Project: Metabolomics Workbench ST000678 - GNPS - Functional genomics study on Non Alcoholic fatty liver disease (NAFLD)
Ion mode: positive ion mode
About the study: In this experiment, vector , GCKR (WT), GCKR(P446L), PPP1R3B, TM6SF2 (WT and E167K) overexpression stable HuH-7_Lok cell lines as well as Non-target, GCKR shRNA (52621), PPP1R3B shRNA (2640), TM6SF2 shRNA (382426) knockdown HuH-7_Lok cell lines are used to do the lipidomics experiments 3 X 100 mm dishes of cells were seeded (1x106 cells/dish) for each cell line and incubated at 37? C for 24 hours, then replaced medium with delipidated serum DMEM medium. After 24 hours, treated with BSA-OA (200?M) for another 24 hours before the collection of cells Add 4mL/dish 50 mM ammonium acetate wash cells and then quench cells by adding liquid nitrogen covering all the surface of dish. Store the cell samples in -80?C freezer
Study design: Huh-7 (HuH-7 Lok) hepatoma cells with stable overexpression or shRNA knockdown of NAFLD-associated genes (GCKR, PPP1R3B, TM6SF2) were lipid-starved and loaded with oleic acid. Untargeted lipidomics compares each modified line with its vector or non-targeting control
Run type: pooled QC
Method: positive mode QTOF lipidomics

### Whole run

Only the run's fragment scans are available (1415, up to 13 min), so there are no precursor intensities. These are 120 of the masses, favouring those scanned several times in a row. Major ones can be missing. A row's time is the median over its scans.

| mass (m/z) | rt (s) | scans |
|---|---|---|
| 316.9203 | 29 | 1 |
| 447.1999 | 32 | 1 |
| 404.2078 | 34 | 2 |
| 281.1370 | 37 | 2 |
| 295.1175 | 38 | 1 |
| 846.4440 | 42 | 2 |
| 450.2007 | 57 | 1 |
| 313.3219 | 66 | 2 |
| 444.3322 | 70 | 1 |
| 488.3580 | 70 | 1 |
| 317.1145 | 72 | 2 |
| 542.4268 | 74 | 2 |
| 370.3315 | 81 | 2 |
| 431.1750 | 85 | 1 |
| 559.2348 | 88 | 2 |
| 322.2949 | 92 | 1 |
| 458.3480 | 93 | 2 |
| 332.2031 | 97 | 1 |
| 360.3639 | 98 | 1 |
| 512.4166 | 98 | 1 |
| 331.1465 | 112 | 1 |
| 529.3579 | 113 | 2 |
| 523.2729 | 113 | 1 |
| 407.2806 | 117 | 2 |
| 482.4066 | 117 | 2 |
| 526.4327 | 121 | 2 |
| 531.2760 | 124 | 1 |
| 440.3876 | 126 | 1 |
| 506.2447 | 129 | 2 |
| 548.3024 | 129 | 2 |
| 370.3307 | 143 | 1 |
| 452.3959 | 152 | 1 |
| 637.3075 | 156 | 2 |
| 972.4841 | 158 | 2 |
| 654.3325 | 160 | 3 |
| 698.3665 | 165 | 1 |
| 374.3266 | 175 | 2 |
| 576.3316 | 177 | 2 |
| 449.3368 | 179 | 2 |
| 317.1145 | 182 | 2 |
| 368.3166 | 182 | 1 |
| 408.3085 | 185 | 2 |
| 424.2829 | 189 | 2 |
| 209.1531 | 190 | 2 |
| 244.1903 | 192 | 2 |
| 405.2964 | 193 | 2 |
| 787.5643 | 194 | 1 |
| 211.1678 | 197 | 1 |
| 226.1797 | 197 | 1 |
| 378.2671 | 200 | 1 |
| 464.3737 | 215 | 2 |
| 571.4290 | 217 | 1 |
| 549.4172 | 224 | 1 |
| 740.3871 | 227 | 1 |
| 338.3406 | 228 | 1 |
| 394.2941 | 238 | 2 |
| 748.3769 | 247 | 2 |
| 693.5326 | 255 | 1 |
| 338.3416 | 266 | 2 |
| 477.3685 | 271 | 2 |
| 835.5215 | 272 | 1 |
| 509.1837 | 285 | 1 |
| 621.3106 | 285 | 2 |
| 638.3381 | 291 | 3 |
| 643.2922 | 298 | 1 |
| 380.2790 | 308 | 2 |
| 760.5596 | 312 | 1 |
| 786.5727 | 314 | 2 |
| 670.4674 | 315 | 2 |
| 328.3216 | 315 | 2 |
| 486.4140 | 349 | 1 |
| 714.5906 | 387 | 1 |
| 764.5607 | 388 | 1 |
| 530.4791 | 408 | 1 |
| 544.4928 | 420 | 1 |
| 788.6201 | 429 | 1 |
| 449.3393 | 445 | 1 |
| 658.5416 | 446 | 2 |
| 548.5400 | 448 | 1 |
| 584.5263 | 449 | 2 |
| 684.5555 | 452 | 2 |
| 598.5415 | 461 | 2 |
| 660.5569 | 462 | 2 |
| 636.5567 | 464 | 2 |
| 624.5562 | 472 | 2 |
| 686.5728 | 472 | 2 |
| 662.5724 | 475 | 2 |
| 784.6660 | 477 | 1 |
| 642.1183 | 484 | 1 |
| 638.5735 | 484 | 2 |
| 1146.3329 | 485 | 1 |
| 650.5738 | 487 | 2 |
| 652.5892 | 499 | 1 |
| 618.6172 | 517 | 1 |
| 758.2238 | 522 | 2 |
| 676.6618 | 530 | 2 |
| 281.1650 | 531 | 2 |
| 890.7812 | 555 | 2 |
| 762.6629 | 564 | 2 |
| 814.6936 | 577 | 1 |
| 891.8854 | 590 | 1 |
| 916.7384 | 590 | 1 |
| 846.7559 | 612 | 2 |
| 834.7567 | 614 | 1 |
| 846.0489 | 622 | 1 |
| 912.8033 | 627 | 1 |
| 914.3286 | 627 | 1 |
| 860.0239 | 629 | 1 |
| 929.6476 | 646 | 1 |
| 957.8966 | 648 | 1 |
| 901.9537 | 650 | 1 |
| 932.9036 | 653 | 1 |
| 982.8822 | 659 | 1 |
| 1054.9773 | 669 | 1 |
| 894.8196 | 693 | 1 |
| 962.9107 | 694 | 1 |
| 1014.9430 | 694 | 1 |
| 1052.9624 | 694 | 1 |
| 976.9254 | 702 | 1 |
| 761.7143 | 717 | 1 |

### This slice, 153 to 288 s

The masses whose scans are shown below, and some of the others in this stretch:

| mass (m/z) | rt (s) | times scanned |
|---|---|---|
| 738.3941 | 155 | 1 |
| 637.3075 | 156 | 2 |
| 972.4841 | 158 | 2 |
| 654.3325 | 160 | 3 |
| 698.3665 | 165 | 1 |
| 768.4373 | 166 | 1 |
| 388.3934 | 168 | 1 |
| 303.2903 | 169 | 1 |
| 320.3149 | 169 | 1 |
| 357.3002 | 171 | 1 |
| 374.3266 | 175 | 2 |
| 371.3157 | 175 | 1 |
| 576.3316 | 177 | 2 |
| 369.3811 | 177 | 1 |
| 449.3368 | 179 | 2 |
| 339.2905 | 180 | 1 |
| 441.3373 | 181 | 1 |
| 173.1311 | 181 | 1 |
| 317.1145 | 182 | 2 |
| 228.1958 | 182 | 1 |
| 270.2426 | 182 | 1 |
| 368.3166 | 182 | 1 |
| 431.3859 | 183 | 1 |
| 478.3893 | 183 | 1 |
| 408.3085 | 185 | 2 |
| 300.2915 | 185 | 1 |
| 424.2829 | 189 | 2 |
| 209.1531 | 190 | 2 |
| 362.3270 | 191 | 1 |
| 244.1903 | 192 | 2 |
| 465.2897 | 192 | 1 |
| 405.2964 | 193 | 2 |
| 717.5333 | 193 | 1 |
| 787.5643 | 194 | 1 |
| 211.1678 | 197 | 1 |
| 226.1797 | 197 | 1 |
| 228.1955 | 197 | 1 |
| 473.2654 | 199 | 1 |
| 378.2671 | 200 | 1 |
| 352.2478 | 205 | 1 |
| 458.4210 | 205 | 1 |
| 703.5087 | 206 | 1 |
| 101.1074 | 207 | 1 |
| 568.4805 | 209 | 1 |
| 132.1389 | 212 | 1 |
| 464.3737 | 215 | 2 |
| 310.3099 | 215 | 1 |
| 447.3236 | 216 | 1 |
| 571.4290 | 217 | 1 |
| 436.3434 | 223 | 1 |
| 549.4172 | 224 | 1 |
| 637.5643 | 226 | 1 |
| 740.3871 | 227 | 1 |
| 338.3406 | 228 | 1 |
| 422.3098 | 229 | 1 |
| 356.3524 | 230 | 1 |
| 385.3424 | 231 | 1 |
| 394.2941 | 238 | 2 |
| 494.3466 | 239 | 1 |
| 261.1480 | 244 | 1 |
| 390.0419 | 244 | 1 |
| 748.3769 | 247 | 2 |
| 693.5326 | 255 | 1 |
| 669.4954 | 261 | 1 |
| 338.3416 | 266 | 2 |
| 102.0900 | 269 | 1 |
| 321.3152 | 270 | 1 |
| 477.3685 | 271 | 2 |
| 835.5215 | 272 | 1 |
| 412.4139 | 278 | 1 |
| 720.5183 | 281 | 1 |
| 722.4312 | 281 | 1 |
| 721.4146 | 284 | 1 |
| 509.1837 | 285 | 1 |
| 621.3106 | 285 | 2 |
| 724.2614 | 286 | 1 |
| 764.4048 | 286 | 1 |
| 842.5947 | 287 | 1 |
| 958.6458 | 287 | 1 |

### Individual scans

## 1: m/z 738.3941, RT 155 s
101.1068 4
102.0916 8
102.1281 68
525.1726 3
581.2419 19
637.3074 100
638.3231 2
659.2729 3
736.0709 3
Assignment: Fragments with one fitting formula: 102.1281 C6H16N+, 102.0916 C5H12NO+.

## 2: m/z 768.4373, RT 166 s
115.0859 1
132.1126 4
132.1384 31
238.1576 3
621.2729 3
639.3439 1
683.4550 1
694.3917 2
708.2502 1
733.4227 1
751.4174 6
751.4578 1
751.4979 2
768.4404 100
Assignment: Fragments with one fitting formula: 132.1384 C7H18NO+, 132.1126 C5H14N3O+.

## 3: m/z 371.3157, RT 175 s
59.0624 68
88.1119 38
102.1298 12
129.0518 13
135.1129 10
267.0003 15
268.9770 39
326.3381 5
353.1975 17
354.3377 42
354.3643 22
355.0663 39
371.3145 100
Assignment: Ion formula C22H43O4+; adduct and structure open. This scan alone may not settle the call.

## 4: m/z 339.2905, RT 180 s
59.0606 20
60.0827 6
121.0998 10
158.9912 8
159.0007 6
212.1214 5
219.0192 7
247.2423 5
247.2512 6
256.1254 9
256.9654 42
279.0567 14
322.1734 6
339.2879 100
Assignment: Best ion formula, uncertain: C21H39O3+. This ion alone may not settle the call.

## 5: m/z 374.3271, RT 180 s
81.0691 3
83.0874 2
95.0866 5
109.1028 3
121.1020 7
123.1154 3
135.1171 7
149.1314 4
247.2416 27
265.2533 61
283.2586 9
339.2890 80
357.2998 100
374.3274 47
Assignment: Lipid MG 18:1 (C21H40O4, [M+NH4]+); chains and positions are not fixed. Confidence 0.91.
Assigned peaks:
374.3274: precursor
357.2998: C21H41O4+ loss of NH3
339.2890: C21H39O3+ loss of H2O + NH3
265.2533: C18H33O+
247.2416: C18H31+
149.1314: C11H17+
135.1171: C10H15+
121.1020: C9H13+

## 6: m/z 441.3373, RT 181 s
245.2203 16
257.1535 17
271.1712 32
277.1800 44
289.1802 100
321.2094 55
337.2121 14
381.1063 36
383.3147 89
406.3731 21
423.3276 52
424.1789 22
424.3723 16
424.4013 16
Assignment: No confident match or formula.

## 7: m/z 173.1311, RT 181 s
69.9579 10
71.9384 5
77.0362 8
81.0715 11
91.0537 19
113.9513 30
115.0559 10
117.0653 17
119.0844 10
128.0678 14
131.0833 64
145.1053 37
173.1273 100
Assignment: Mass differences fit C3H6 to 131.0833. Fragments with one fitting formula: 91.0537 C7H7+. Commonly read as 91.0537 (benzyl or tropylium), though other structures fit.

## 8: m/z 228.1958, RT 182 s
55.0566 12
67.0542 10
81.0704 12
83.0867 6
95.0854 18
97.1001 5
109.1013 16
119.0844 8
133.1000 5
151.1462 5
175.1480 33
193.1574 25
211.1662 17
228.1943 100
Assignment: Ion formula C13H26NO2+; adduct and structure open. Confidence 1.00.
Assigned peaks:
228.1943: precursor
193.1574: C13H21O+ loss of H2O + NH3
175.1480: C13H19+ loss of 2 H2O + NH3
109.1013: C8H13+
97.1001: C7H13+
95.0854: C7H11+
81.0704: C6H9+
67.0542: C5H7+

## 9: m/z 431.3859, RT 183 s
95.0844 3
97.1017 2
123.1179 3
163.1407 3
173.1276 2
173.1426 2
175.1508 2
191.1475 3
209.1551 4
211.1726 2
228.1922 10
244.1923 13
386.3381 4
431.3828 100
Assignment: Fragments with one fitting formula: 97.1017 C7H13+.

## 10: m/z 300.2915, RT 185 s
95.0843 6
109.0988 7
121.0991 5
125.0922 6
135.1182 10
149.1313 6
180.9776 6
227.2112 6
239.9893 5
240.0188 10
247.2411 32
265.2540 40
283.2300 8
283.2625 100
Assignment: Best ion formula, uncertain: C18H38NO2+. This ion alone may not settle the call. Confidence 0.82.
Assigned peaks:
283.2625: C18H35O2+ loss of NH3
247.2411: C18H31+ loss of 2 H2O + NH3

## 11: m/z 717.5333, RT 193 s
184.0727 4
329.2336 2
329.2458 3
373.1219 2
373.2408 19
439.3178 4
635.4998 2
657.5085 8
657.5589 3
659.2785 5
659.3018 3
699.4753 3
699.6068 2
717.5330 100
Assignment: Mass differences fit C2H4O2 to 657.5085. Candidate ion formulas, none certain: C42H74N2O5P+, score 0.23.

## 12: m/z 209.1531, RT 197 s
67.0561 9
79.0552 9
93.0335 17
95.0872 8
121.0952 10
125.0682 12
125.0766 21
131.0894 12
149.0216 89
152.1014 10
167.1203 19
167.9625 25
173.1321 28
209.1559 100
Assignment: Mass differences fit 2 H2O to 173.1321.

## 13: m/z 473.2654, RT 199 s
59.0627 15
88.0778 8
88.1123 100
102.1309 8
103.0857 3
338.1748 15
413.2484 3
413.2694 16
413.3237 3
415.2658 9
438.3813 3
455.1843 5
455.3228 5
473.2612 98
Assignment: Fragments with one fitting formula: 88.1123 C5H14N+. Candidate ion formulas, none certain: C26H37N2O6+, score 0.15.

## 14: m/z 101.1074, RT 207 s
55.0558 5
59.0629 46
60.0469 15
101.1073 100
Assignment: Ion C5H13N2+, likely [M+H]+ of C5H12N2; structure open.

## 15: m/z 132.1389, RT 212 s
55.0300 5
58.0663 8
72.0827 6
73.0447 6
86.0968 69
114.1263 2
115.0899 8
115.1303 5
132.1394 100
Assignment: Best ion formula, uncertain: C7H18NO+. The call may need more than this one scan. Confidence 0.81.
Assigned peaks:
132.1394: precursor
86.0968: C5H12N+ loss of C2H6O

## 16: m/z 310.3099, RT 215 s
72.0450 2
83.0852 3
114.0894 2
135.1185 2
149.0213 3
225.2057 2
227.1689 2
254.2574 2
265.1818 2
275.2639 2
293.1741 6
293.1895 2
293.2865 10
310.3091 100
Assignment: Best ion formula, uncertain: C20H40NO+. This scan alone may not settle the call.

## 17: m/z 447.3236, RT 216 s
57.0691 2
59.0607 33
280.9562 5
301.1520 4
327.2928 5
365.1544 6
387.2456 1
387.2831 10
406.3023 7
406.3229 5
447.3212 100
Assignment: Fragments with one fitting formula: 59.0607 C2H7N2+, 57.0691 C4H9+.

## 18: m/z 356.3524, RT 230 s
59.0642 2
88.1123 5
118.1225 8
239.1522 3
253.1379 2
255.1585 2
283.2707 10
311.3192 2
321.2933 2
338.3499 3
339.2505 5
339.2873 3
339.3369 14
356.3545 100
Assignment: Fragments with one fitting formula: 118.1225 C6H16NO+, 88.1123 C5H14N+.

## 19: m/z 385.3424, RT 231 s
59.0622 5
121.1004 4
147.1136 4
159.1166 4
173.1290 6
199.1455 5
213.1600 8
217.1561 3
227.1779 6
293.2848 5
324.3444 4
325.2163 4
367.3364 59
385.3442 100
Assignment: Best ion formula, uncertain: C22H45N2O3+.

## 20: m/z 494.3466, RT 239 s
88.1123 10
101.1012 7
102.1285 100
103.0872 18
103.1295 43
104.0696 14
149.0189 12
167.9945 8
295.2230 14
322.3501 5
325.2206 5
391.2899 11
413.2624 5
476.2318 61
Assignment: Fragments with one fitting formula: 104.0696 C4H10NO2+, 103.0872 C4H11N2O+, 102.1285 C6H16N+, 88.1123 C5H14N+.

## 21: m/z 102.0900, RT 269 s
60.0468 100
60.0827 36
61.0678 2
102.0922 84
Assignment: Best ion formula, uncertain: C5H12NO+.

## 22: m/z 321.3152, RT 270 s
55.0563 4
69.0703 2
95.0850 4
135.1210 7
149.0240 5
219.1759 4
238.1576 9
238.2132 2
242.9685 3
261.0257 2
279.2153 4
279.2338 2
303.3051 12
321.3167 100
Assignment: Best ion formula, uncertain: C22H41O+.

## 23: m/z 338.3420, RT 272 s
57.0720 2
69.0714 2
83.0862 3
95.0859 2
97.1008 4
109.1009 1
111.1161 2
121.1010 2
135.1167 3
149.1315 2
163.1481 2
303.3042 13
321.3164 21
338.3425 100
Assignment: FA 22:1 amide, C22H43NO, [M+H]+ (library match).
Assigned peaks:
338.3425: precursor
321.3164: C22H41O+ loss of NH3
303.3042: C22H39+ loss of H2O + NH3
163.1481: C12H19+
149.1315: C11H17+
135.1167: C10H15+
121.1010: C9H13+
111.1161: C8H15+
109.1009: C8H13+
97.1008: C7H13+
95.0859: C7H11+
83.0862: C6H11+

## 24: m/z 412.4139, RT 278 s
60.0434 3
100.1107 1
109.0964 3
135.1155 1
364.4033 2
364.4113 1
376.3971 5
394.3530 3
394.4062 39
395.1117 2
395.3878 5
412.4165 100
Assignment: Mass differences fit NH3 to 395.3878. Candidate ion formulas, none certain: C26H54NO2+, score 0.86. Top candidate: [M+H]+ of C26H53NO2. Assuming C26H54NO2+: peaks explained: 395.3878 C26H51O2+, 394.4062 C26H52NO+, 60.0434 C2H6NO+.

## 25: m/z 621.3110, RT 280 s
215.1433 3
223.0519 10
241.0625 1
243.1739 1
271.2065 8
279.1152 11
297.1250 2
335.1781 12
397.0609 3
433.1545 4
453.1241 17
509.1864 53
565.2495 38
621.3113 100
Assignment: Ion C33H51O7P2+, likely [M+H]+ of C33H50O7P2; structure open. Confidence 0.95. Likely class: Benzene and substituted derivatives.
Assigned peaks:
621.3113: precursor
565.2495: C29H43O7P2+ loss of C4H8
509.1864: C25H35O7P2+
453.1241: C21H27O7P2+
433.1545: C19H31O7P2+
397.0609: C17H19O7P2+
271.2065: C19H27O+
223.0519: C11H12O3P+
215.1433: C15H19O+

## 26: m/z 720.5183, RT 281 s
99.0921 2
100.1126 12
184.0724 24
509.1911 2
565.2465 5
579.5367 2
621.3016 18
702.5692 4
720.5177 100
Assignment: Best ion formula, uncertain: C38H75NO9P+. This ion alone may not settle the call. Confidence 0.60.
Assigned peaks:
720.5177: precursor
579.5367: C37H71O4+
184.0724: C5H15NO4P+
100.1126: C6H14N+

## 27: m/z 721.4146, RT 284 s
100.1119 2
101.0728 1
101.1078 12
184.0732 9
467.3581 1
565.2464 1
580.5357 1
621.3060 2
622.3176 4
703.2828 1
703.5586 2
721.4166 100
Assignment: Fragments with one fitting formula: 101.1078 C5H13N2+, 100.1119 C6H14N+.

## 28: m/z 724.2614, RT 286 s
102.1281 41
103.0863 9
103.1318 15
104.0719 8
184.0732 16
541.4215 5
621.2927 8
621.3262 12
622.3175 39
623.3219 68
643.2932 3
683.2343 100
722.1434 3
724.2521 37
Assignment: Fragments with one fitting formula: 103.0863 C4H11N2O+, 102.1281 C6H16N+.

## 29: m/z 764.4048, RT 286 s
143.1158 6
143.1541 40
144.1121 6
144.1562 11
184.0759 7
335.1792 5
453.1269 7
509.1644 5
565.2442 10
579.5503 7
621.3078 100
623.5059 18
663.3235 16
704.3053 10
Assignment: Fragments with one fitting formula: 144.1121 C6H14N3O+, 143.1541 C8H19N2+.

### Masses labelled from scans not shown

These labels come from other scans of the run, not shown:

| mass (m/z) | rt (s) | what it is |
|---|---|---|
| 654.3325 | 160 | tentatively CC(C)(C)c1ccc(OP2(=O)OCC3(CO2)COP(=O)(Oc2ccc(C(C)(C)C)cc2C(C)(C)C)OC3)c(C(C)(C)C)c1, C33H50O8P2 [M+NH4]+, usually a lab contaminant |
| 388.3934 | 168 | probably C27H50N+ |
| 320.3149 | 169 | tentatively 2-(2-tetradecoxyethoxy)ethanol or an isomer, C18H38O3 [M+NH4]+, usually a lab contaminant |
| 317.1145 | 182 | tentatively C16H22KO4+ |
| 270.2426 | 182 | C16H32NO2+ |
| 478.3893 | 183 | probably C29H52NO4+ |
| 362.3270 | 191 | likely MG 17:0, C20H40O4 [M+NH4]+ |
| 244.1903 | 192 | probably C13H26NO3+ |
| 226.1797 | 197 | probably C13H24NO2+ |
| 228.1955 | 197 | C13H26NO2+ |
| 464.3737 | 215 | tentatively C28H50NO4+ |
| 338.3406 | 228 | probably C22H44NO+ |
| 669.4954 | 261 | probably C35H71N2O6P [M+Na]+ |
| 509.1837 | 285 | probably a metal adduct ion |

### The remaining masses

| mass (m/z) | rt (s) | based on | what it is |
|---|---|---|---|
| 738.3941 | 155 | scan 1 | unlabelled |
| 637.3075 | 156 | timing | probably [M+H]+ of the molecule that gives 654.3325 (C33H50O8P2), usually a lab contaminant |
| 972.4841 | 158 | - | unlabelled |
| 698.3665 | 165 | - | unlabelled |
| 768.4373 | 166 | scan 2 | unlabelled |
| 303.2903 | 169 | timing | probably [M+H]+ of the molecule that gives 320.3149 (tentatively 2-(2-tetradecoxyethoxy)ethanol or an isomer), usually a lab contaminant |
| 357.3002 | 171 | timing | probably [M+H]+ of the molecule that gives 374.3266 (MG 18:1) |
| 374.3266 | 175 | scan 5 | MG 18:1, C21H40O4 [M+NH4]+ |
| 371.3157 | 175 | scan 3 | probably C22H43O4+ |
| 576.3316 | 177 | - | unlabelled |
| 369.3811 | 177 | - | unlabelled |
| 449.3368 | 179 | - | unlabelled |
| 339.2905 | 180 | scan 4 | tentatively C21H39O3+ |
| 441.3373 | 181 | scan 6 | unlabelled |
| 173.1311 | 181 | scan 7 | unlabelled |
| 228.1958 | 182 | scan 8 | C13H26NO2+ |
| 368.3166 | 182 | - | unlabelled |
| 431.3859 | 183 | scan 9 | unlabelled |
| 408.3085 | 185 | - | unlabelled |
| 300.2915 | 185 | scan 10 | tentatively C18H38NO2+ |
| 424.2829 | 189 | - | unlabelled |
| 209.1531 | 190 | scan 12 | unlabelled |
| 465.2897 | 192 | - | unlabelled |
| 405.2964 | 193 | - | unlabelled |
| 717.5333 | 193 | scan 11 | unlabelled |
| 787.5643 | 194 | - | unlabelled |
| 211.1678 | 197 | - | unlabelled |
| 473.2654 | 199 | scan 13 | unlabelled |
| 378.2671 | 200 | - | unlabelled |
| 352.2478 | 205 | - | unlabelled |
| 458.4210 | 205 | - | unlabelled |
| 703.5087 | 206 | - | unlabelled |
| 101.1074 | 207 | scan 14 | probably C5H12N2 [M+H]+ |
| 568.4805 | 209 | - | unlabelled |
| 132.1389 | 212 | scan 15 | tentatively C7H18NO+ |
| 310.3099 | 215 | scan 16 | tentatively C20H40NO+ |
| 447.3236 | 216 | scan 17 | unlabelled |
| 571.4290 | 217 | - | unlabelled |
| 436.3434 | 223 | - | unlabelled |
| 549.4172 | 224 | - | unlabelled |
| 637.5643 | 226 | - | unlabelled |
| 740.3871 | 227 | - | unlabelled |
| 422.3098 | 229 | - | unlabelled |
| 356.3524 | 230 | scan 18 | unlabelled |
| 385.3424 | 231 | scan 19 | tentatively C22H45N2O3+ |
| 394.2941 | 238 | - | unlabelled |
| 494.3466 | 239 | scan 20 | unlabelled |
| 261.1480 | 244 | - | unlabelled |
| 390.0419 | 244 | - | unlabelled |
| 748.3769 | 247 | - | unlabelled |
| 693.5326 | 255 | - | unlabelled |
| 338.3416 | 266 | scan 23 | putatively FA 22:1 amide, C22H43NO [M+H]+, usually a lab contaminant |
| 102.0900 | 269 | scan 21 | tentatively C5H12NO+ |
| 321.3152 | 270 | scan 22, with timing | probably [M+H-NH3]+ of the molecule that gives 338.3416 (putatively FA 22:1 amide), usually a lab contaminant |
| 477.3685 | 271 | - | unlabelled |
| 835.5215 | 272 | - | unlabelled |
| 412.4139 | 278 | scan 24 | unlabelled |
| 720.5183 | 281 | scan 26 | tentatively C38H75NO9P+ |
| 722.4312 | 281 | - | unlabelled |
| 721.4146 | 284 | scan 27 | unlabelled |
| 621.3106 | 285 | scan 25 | probably C33H50O7P2 [M+H]+ |
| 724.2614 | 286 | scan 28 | unlabelled |
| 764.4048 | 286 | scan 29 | unlabelled |
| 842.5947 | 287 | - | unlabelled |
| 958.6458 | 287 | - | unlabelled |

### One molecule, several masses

- At 160 s, 2 masses probably come from one molecule, tentatively CC(C)(C)c1ccc(OP2(=O)OCC3(CO2)COP(=O)(Oc2ccc(C(C)(C)C)cc2C(C)(C)C)OC3)c(C(C)(C)C)c1 (C33H50O8P2), usually a lab contaminant: 654.3325 [M+NH4]+ and 637.3075 [M+H]+.
- At 169 s, 2 masses probably come from one molecule, tentatively 2-(2-tetradecoxyethoxy)ethanol or an isomer (C18H38O3), usually a lab contaminant: 320.3149 [M+NH4]+ and 303.2903 [M+H]+.
- At 175 s, 2 masses probably come from one molecule, MG 18:1 (C21H40O4): 374.3266 [M+NH4]+ and 357.3002 [M+H]+.
- At 266 s, 2 masses probably come from one molecule, putatively FA 22:1 amide (C22H43NO), usually a lab contaminant: 338.3416 [M+H]+ and 321.3152 [M+H-NH3]+.